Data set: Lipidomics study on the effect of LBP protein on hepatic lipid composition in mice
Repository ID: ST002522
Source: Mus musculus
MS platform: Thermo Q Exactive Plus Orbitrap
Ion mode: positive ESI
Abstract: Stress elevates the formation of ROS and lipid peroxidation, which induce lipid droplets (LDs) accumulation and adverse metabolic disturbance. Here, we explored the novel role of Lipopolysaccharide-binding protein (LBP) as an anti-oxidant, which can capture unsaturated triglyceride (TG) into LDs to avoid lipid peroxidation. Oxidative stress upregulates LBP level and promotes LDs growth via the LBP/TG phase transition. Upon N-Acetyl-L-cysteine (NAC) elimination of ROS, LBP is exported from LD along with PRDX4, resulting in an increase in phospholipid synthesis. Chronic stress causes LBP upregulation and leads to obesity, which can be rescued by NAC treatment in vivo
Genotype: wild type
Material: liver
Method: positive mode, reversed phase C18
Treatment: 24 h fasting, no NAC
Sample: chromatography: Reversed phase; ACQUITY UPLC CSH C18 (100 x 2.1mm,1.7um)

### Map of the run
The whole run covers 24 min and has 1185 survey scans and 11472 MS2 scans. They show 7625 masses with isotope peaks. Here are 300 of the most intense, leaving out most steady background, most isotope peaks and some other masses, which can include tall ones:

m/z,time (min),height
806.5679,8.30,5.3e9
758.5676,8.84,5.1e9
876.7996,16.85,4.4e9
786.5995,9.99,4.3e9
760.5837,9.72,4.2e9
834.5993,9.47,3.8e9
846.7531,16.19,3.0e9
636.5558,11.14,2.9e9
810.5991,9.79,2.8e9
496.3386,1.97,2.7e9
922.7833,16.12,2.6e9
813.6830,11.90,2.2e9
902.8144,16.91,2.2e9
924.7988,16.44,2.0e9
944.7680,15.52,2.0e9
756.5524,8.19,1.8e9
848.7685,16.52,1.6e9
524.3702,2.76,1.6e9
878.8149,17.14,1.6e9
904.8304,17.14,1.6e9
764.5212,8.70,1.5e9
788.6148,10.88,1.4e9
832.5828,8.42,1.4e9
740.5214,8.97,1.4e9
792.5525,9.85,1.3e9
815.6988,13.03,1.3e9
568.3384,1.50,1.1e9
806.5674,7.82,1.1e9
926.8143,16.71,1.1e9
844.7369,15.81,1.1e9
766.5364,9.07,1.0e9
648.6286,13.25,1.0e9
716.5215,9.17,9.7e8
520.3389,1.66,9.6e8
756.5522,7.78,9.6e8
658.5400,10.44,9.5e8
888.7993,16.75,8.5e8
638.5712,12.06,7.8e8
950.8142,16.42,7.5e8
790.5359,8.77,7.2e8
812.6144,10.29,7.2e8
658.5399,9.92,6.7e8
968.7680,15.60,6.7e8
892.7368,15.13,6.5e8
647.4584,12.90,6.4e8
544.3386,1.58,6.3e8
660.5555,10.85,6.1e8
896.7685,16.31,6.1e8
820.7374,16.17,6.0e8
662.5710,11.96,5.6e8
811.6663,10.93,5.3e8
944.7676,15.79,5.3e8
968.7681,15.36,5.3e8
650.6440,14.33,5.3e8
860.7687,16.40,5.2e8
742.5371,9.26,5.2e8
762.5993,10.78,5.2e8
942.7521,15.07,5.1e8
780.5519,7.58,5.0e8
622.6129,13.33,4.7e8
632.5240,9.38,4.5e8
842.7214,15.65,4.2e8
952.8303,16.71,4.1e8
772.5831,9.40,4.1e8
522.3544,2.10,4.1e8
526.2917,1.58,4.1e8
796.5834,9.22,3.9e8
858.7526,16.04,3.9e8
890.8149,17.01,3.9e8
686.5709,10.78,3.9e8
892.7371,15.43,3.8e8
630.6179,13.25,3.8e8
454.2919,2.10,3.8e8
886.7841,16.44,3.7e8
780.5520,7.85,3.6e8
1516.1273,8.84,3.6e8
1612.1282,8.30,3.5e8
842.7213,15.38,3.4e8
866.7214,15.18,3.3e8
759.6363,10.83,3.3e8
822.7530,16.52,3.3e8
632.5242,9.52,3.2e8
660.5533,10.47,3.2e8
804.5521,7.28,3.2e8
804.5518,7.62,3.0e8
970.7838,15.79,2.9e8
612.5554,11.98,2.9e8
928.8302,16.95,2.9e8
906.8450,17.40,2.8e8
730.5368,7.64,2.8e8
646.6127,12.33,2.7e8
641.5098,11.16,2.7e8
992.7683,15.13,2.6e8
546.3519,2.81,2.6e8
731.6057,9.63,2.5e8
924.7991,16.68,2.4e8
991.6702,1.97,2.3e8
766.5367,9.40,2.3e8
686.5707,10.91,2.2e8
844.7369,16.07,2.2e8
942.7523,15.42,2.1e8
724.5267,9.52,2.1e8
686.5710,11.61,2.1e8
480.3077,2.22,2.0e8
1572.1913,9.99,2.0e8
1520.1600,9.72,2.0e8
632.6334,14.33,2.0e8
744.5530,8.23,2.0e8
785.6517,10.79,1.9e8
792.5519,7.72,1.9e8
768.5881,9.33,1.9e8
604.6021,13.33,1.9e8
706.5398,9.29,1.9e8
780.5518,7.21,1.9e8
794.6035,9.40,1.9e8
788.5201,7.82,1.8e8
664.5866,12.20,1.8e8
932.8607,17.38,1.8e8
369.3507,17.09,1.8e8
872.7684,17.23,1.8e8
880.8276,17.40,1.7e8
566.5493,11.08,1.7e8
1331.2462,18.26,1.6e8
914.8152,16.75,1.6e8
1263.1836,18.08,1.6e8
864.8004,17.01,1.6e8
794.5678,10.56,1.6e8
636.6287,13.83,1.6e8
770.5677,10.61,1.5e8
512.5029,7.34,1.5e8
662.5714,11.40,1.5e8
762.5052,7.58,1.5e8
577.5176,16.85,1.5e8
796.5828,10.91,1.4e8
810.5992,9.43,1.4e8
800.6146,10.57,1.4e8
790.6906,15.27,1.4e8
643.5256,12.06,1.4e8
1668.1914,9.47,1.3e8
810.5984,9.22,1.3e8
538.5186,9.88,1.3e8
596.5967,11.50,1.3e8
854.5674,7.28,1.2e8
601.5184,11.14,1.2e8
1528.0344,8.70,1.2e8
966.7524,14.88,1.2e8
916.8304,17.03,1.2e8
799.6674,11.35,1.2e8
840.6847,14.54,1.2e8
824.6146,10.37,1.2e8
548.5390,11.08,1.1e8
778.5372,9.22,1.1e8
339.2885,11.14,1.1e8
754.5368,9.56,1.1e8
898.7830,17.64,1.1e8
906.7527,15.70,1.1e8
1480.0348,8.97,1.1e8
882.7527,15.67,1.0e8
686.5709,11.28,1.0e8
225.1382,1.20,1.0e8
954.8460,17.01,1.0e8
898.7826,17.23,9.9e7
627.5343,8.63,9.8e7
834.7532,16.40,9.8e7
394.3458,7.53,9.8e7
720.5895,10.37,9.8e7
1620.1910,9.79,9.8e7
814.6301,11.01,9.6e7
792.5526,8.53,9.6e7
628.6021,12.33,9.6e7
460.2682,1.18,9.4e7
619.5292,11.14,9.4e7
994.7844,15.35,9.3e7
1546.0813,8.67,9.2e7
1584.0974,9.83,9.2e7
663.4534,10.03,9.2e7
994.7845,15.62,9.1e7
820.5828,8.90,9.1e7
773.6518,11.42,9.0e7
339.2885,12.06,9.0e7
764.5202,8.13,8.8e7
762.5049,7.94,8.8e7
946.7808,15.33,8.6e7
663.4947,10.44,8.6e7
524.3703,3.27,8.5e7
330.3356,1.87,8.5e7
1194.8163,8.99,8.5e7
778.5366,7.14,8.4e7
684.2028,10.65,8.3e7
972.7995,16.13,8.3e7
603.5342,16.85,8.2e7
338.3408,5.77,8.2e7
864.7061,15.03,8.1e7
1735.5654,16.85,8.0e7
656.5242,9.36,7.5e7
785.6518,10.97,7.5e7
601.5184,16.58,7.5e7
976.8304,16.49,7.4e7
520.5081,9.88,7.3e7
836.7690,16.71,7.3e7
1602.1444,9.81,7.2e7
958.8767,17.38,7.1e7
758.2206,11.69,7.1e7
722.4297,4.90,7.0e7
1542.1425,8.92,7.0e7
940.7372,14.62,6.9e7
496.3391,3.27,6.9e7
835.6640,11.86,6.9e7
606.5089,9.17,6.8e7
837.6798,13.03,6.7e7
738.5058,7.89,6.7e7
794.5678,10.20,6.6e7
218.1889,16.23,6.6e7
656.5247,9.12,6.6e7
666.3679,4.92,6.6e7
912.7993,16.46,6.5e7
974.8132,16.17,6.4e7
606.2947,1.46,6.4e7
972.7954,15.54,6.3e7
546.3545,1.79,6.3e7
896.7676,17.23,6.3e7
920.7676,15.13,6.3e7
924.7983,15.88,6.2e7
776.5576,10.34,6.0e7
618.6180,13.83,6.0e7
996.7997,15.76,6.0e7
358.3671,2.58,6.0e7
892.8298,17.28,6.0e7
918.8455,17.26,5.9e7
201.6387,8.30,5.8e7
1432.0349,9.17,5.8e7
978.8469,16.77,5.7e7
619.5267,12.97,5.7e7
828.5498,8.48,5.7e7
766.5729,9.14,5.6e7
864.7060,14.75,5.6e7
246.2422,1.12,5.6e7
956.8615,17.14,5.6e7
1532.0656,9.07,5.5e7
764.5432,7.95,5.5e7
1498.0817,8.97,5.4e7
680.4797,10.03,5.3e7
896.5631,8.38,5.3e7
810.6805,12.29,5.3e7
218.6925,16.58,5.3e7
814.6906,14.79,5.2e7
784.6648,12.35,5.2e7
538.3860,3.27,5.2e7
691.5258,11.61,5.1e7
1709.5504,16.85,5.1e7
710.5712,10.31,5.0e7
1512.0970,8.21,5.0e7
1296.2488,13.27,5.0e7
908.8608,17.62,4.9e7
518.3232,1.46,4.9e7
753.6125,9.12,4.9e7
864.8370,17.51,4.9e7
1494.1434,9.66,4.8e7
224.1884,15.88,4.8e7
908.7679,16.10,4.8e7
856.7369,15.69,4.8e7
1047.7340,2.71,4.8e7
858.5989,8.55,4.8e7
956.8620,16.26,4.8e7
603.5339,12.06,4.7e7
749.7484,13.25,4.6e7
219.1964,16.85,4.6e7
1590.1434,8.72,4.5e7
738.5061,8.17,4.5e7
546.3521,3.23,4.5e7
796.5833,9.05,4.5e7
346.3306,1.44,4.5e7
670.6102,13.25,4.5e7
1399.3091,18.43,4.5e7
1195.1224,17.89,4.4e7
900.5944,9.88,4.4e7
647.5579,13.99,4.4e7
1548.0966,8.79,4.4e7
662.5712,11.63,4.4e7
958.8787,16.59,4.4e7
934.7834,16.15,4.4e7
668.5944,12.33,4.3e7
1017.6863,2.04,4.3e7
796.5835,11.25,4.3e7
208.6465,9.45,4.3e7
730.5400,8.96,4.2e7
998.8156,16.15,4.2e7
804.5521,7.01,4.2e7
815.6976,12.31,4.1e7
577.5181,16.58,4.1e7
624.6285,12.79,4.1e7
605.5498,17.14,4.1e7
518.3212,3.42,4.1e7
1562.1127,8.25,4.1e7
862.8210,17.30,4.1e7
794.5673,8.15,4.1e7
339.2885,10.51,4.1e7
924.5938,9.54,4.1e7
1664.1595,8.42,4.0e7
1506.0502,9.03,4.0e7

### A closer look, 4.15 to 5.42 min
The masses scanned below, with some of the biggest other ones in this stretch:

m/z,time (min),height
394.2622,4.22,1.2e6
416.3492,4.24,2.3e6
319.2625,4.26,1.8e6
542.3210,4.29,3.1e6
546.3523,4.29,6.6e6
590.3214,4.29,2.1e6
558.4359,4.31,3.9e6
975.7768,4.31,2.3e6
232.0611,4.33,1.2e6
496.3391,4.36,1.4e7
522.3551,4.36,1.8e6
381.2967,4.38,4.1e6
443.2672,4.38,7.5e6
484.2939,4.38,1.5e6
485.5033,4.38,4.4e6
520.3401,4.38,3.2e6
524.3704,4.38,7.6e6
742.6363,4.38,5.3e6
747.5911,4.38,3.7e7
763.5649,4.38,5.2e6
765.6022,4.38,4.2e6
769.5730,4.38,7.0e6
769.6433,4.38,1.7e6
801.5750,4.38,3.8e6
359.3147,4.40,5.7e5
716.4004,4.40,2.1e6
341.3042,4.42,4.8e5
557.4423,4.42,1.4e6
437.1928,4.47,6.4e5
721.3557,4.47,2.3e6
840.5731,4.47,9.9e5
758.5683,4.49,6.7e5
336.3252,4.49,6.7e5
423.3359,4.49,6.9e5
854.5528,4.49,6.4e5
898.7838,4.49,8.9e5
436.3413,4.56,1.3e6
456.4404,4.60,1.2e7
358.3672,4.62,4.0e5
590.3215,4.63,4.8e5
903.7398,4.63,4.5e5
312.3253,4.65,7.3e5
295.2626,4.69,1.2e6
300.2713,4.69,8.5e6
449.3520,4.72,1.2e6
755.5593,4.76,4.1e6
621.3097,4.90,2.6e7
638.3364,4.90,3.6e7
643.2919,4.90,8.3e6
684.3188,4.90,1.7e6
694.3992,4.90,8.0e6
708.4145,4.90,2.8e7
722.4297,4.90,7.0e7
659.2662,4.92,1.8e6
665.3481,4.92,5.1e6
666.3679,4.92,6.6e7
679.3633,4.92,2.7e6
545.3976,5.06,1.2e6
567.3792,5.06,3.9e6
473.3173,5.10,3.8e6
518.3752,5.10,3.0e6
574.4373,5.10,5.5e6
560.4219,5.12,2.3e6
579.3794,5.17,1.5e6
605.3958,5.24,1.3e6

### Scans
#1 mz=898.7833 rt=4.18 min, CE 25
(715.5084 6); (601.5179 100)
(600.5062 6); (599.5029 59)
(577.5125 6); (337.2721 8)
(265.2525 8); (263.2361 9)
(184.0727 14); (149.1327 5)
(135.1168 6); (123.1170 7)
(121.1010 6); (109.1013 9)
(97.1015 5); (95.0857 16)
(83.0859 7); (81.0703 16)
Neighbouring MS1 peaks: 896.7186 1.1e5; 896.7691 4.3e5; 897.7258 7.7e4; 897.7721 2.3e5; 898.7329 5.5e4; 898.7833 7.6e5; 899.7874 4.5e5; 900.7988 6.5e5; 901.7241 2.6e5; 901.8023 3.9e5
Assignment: Level 3: TG 54:5 | C57H100O6 | [M+NH4]+. Only the total of carbons and double bonds is known.
Assigned peaks:
81.0703 C6H9+
83.0859 C6H11+
95.0857 C7H11+
97.1015 C7H13+
109.1013 C8H13+
121.1010 C9H13+
123.1170 C9H15+
135.1168 C10H15+
149.1327 C11H17+
265.2525 C18H33O+
599.5029 C39H67O4+
601.5179 C39H69O4+

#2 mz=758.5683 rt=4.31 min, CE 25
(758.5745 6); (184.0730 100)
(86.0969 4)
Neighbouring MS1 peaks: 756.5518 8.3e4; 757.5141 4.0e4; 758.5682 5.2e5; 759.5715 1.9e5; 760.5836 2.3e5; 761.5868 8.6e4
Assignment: Lipid PC 34:2 (C42H80NO8P, [M+H]+); chains and positions are not fixed.
Assigned peaks:
184.0730 C5H15NO4P+
758.5745 C42H81NO8P+ precursor

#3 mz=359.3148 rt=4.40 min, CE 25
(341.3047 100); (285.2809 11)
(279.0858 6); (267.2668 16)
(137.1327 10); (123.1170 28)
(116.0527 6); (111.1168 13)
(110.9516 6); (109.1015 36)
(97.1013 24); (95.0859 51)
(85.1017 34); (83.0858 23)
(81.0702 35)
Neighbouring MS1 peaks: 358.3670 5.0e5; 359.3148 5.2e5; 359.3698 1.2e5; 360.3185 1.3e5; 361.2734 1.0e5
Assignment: C21H42O4, [M+H]+: MG 18:0 or an isomer (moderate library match). (monoacylglycerol).
Assigned peaks:
81.0702 C6H9+
83.0858 C6H11+
85.1017 C6H13+
95.0859 C7H11+
97.1013 C7H13+
109.1015 C8H13+
111.1168 C8H15+
123.1170 C9H15+
137.1327 C10H17+
341.3047 C21H41O3+ loss of H2O

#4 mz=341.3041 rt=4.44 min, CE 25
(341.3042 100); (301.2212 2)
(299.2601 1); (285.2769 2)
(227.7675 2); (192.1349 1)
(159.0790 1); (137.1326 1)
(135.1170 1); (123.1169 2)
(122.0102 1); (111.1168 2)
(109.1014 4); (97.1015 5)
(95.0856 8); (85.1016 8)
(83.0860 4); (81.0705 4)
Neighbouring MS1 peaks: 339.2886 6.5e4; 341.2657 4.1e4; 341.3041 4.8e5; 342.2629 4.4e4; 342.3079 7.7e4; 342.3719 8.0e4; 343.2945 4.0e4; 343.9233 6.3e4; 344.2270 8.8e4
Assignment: Appears at about the same time as scan 3, and the two masses fit one molecule, C21H42O4, as [M+H]+ there and [M+H-H2O]+ here. So this ion is probably C21H41O3+.
Assigned peaks:
81.0705 C6H9+
83.0860 C6H11+
85.1016 C6H13+
95.0856 C7H11+
97.1015 C7H13+
109.1014 C8H13+
111.1168 C8H15+
123.1169 C9H15+
135.1170 C10H15+
137.1326 C10H17+
299.2601 C18H35O3+ loss of C3H6
341.3042 C21H41O3+ precursor

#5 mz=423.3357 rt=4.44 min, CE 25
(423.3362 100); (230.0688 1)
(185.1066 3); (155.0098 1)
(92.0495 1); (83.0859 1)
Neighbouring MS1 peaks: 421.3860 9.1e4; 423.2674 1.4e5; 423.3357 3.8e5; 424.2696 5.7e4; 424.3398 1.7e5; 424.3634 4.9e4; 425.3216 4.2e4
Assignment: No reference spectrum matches. No formula scored well. Small ions: 92.0495 C6H6N+, 83.0859 C6H11+.

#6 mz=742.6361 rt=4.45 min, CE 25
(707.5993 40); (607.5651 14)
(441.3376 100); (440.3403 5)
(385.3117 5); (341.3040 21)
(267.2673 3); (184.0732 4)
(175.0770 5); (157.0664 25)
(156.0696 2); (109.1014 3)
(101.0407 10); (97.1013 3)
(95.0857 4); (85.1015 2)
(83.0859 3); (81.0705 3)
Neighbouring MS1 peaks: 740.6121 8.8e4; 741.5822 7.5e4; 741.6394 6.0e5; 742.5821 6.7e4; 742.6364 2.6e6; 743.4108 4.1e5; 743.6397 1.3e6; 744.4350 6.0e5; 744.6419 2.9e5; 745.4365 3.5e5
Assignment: Fragments are those of a diacylglycerol. Mass fits DG 18:0_26:6, C47H80O5, as [M+NH4]+.
Assigned peaks:
95.0857 C7H11+
385.3117 C26H41O2+
441.3376 C29H45O3+
607.5651 C39H75O4+
707.5993 C47H79O4+ loss of H2O + NH3

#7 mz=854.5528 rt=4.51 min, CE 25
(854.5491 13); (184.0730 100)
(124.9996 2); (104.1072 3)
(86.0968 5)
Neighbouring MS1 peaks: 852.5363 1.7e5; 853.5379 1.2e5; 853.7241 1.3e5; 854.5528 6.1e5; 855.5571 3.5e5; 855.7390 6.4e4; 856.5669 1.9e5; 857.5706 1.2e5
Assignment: Ion formula probably C46H81NO11P+.
Assigned peaks:
86.0968 C5H12N+
184.0730 C5H15NO4P+
854.5491 C46H81NO11P+ precursor

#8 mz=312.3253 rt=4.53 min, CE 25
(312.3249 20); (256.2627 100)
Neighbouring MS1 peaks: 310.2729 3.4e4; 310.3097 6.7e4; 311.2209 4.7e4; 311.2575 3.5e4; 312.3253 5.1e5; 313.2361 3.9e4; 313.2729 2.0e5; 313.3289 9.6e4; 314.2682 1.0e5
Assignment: Composition C20H42NO+; not identified further. A better scan would help confirm this.

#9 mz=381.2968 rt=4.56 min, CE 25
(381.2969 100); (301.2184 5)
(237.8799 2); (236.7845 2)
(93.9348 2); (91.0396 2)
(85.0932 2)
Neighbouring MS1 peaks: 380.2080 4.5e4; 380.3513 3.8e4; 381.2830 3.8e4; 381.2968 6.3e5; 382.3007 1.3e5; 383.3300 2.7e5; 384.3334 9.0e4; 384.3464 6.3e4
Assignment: Elutes with scan 3, and the two masses fit one molecule, C21H42O4, as [M+H]+ there and [M+Na]+ here. The ion is then C21H42NaO4+.

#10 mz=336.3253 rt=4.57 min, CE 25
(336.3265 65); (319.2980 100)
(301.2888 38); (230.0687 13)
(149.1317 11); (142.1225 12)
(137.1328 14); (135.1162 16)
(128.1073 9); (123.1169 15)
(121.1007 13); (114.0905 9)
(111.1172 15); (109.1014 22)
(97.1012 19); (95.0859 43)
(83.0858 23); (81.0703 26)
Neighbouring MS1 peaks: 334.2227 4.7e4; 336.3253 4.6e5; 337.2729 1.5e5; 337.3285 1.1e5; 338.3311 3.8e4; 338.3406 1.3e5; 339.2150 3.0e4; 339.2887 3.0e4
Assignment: Composition C22H42NO+; not identified further.
Assigned peaks:
81.0703 C6H9+
83.0858 C6H11+
95.0859 C7H11+
97.1012 C7H13+
109.1014 C8H13+
111.1172 C8H15+
121.1007 C9H13+
123.1169 C9H15+
128.1073 C7H14NO+
135.1162 C10H15+
137.1328 C10H17+
142.1225 C8H16NO+
301.2888 C22H37+ loss of H2O + NH3
336.3265 C22H42NO+ precursor

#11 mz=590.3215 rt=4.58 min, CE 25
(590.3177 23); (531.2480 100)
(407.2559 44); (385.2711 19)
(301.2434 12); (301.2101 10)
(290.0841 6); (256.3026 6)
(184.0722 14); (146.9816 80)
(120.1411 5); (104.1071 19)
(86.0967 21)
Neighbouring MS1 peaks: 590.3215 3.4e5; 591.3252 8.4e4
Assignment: Likely the lipid LPC 22:6 (C30H50NO7P, [M+Na]+).
Assigned peaks:
86.0967 C5H12N+
104.1071 C5H14NO+
146.9816 C2H5NaO4P+
531.2480 C27H41NaO7P+ loss of C3H9N
590.3177 C30H50NNaO7P+ precursor

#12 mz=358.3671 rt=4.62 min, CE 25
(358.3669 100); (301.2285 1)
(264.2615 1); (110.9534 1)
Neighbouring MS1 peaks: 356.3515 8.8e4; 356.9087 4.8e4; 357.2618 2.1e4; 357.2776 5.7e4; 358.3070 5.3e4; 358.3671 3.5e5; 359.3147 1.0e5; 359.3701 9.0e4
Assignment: Ion formula probably C22H48NO2+.

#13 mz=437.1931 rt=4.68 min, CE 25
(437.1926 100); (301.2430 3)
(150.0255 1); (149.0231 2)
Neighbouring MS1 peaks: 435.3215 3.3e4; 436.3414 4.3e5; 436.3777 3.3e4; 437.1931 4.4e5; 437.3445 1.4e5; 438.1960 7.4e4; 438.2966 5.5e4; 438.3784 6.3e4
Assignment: Ion formula probably C24H30NaO6+. A better scan would help confirm this.

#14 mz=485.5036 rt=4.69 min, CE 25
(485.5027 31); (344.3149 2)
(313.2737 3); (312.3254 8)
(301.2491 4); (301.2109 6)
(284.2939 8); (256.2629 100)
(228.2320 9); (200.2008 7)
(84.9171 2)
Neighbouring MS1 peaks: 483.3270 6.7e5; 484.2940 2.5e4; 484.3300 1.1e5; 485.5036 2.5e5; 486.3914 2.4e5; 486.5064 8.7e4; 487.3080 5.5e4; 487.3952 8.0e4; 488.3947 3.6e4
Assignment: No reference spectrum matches. Tentative formulas, best first: C30H65N2O2+ 0.83. The first would be C30H64N2O2 as [M+H]+. Under C30H65N2O2+: peaks explained: 312.3254 C20H42NO+, 256.2629 C16H34NO+, 228.2320 C14H30NO+, 200.2008 C12H26NO+.

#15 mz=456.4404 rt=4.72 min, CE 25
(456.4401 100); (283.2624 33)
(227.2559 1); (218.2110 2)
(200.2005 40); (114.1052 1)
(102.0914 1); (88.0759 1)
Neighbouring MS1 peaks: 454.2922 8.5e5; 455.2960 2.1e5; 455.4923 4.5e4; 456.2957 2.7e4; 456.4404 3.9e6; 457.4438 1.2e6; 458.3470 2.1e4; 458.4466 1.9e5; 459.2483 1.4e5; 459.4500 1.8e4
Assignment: Composition C28H58NO3+; not identified further. A better scan would help confirm this.
Assigned peaks:
200.2005 C12H26NO+
218.2110 C12H28NO2+
283.2624 C18H35O2+
456.4401 C28H58NO3+ precursor

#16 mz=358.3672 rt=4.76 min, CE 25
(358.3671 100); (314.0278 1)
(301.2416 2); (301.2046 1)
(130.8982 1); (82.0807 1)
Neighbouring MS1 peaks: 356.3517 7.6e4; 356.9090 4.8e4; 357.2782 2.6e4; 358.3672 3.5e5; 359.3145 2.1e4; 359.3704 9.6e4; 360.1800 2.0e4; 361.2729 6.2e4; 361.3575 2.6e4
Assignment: Ion formula probably C22H48NO2+.

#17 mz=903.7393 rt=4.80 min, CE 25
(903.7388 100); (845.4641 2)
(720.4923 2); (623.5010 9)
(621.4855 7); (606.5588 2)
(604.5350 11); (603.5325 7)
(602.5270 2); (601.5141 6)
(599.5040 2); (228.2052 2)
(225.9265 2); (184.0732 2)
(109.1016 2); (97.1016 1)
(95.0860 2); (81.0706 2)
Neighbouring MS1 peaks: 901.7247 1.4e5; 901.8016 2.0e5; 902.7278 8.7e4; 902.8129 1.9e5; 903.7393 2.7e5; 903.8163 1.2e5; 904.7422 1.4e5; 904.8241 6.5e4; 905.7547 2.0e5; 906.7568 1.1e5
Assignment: Composition C57H100NaO6+; not identified further. Likely class: Glycerolipids.
Assigned peaks:
81.0706 C6H9+
95.0860 C7H11+
97.1016 C7H13+
109.1016 C8H13+
603.5325 C37H72NaO4+
621.4855 C39H66NaO4+
623.5010 C39H68NaO4+
903.7388 C57H100NaO6+ precursor

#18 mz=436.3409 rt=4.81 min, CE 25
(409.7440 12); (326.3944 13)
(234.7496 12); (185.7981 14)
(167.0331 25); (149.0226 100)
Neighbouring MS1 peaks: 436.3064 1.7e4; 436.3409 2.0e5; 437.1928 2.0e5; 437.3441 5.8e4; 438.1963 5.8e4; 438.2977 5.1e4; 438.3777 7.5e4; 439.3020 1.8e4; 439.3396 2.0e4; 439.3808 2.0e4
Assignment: Ion formula probably C26H46NO4+.

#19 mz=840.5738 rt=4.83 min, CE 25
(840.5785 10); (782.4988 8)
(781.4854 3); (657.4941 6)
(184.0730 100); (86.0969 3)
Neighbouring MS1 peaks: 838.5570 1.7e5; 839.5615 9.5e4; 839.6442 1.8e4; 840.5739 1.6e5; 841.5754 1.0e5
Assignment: Tentatively the lipid PS 40:4 (C46H82NO10P, [M+H]+). This spectrum alone may not be enough to confirm it.
Assigned peaks:
184.0730 C5H15NO4P+
782.4988 C42H73NO10P+ loss of C4H10
840.5785 C46H83NO10P+ precursor

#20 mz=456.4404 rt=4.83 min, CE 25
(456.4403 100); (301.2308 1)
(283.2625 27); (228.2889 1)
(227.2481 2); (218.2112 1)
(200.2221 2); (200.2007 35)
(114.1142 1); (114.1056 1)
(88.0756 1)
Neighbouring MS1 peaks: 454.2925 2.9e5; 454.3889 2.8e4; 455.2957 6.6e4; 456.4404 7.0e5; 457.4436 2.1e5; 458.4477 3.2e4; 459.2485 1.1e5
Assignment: Composition C28H58NO3+; not identified further. A better scan would help confirm this.
Assigned peaks:
200.2007 C12H26NO+
283.2625 C18H35O2+
456.4403 C28H58NO3+ precursor

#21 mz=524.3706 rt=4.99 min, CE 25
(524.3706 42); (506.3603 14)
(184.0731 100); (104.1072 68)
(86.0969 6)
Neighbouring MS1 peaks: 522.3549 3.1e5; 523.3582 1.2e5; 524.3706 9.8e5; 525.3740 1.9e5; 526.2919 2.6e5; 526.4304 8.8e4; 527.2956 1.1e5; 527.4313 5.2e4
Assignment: LPC 18:0, C26H54NO7P, [M+H]+; lysophosphatidylcholine by its class-specific fragments.
Assigned peaks:
86.0969 C5H12N+
104.1072 C5H14NO+
184.0731 C5H15NO4P+
506.3603 C26H53NO6P+ loss of H2O
524.3706 C26H55NO7P+ precursor

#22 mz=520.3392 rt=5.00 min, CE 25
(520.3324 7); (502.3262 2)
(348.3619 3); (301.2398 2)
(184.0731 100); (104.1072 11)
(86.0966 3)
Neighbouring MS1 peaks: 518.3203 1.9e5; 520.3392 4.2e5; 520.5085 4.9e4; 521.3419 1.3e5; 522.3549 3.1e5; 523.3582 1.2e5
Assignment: [M+H]+ of LPC 18:2, C26H50NO7P (rule-based lipid annotation). The chain is known only by its carbons and double bonds.
Assigned peaks:
104.1072 C5H14NO+
184.0731 C5H15NO4P+

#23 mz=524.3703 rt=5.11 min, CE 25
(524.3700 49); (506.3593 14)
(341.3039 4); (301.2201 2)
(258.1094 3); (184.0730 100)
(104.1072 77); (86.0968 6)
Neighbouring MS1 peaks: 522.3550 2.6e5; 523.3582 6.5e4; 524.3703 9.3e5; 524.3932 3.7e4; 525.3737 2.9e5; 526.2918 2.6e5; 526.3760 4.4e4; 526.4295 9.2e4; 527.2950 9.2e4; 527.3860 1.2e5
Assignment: Fragments are those of a lysophosphatidylcholine. Mass fits LPC 18:0, C26H54NO7P, as [M+H]+.
Assigned peaks:
86.0968 C5H12N+
104.1072 C5H14NO+
184.0730 C5H15NO4P+
506.3593 C26H53NO6P+ loss of H2O
524.3700 C26H55NO7P+ precursor

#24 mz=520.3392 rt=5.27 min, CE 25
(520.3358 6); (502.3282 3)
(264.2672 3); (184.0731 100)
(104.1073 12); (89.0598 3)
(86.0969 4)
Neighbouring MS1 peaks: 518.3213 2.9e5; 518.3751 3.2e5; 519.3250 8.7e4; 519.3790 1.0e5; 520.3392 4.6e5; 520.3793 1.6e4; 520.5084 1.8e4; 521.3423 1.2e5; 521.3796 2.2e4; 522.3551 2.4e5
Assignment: Fragments are those of a lysophosphatidylcholine. Mass fits LPC 18:2, C26H50NO7P, as [M+H]+.
Assigned peaks:
104.1073 C5H14NO+
184.0731 C5H15NO4P+
520.3358 C26H51NO7P+ precursor

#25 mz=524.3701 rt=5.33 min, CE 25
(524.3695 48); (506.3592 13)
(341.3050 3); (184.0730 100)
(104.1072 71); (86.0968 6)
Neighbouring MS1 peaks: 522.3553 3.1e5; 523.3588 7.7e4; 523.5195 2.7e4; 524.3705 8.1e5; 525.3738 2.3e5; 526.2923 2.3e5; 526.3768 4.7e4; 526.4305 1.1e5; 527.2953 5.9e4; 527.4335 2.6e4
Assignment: Lipid: LPC 18:0 (C26H54NO7P, [M+H]+). Branching and the place of the chain on the backbone are not determined.
Assigned peaks:
86.0968 C5H12N+
104.1072 C5H14NO+
184.0730 C5H15NO4P+
506.3592 C26H53NO6P+ loss of H2O
524.3695 C26H55NO7P+ precursor

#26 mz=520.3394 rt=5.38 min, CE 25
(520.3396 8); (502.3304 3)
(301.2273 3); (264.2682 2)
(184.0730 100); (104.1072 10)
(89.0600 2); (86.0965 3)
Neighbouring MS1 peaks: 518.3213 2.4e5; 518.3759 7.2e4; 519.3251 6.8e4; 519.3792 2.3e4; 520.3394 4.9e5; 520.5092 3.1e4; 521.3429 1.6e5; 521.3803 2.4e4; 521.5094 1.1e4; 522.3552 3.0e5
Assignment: [M+H]+ of LPC 18:2, C26H50NO7P (rule-based lipid annotation).
Assigned peaks:
104.1072 C5H14NO+
184.0730 C5H15NO4P+
520.3396 C26H51NO7P+ precursor

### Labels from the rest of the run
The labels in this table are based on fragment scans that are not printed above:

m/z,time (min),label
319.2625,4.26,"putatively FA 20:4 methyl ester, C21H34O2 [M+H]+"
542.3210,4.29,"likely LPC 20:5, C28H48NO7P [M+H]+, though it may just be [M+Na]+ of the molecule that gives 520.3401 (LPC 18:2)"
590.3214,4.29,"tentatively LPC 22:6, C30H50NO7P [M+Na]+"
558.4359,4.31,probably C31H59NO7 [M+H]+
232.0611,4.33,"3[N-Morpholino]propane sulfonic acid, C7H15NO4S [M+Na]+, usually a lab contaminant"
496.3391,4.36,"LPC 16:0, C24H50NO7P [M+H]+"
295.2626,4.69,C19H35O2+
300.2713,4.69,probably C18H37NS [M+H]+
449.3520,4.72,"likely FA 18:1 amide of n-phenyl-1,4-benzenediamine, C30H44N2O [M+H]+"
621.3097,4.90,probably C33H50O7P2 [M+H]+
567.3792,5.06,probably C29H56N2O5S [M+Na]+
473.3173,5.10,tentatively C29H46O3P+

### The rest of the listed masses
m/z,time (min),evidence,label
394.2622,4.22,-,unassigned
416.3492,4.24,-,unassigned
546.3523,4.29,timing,probably [M+Na]+ of the molecule that gives 524.3704 (LPC 18:0)
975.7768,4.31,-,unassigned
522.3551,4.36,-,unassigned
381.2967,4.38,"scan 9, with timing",probably [M+Na]+ of the molecule that gives 359.3147 (tentatively MG 18:0 or an isomer)
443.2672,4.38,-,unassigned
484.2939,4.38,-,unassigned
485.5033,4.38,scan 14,unassigned
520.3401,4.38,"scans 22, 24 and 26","LPC 18:2, C26H50NO7P [M+H]+"
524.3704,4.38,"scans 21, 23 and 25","LPC 18:0, C26H54NO7P [M+H]+"
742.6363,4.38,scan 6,"DG 18:0_26:6, C47H80O5 [M+NH4]+"
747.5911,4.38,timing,probably [M+Na]+ of the molecule that gives 742.6363 (DG 18:0_26:6)
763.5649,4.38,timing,probably [M+K]+ of the molecule that gives 742.6363 (DG 18:0_26:6)
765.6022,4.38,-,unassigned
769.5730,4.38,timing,probably [M+2Na-H]+ of the molecule that gives 742.6363 (DG 18:0_26:6)
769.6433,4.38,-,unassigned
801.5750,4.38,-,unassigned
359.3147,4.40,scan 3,"tentatively MG 18:0 or an isomer, C21H42O4 [M+H]+"
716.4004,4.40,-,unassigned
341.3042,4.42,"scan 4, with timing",probably [M+H-H2O]+ of the molecule that gives 359.3147 (tentatively MG 18:0 or an isomer)
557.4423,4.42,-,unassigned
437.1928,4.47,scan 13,tentatively C24H30NaO6+
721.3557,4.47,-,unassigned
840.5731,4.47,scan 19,"tentatively PS 40:4, C46H82NO10P [M+H]+"
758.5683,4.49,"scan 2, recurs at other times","PC 34:2, C42H80NO8P [M+H]+ (perhaps background, or a peak's tail)"
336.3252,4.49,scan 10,C22H42NO+
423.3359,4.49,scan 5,unassigned
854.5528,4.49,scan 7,tentatively C46H81NO11P+
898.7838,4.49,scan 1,"TG 54:5, C57H100O6 [M+NH4]+"
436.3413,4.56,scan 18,tentatively C26H46NO4+
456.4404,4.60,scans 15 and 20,probably C28H58NO3+
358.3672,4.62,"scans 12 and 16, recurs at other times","tentatively C22H48NO2+ (perhaps background, or a peak's tail)"
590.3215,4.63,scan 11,"likely LPC 22:6, C30H50NO7P [M+Na]+"
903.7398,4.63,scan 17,C57H100NaO6+
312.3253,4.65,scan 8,probably C20H42NO+
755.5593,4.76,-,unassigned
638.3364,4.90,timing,probably [M+NH4]+ of the molecule that gives 621.3097 (C33H50O7P2)
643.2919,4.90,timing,probably [M+Na]+ of the molecule that gives 621.3097 (C33H50O7P2)
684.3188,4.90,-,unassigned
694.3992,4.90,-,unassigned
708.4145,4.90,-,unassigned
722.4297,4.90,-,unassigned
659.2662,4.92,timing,probably [M+K]+ of the molecule that gives 621.3097 (C33H50O7P2)
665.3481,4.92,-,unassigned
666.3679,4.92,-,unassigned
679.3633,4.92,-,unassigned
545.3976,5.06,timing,probably [M+H]+ of the molecule that gives 567.3792 (C29H56N2O5S)
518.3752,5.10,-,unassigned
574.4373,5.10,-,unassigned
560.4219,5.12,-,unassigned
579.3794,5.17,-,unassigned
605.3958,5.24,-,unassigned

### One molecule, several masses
- At 4.38 min, 2 masses probably come from one molecule, LPC 18:0 (C26H54NO7P): 524.3704 [M+H]+ and 546.3523 [M+Na]+.
- At 4.38 min, 4 masses probably come from one molecule, DG 18:0_26:6 (C47H80O5): 742.6363 [M+NH4]+, 747.5911 [M+Na]+, 763.5649 [M+K]+ and 769.5730 [M+2Na-H]+.
- At 4.40 min, 3 masses probably come from one molecule, tentatively MG 18:0 or an isomer (C21H42O4): 359.3147 [M+H]+, 381.2967 [M+Na]+ and 341.3042 [M+H-H2O]+.
- At 4.90 min, 4 masses probably come from one molecule, C33H50O7P2: 621.3097 [M+H]+, 643.2919 [M+Na]+, 638.3364 [M+NH4]+ and 659.2662 [M+K]+.
- At 5.06 min, 2 masses probably come from one molecule, C29H56N2O5S: 567.3792 [M+Na]+ and 545.3976 [M+H]+.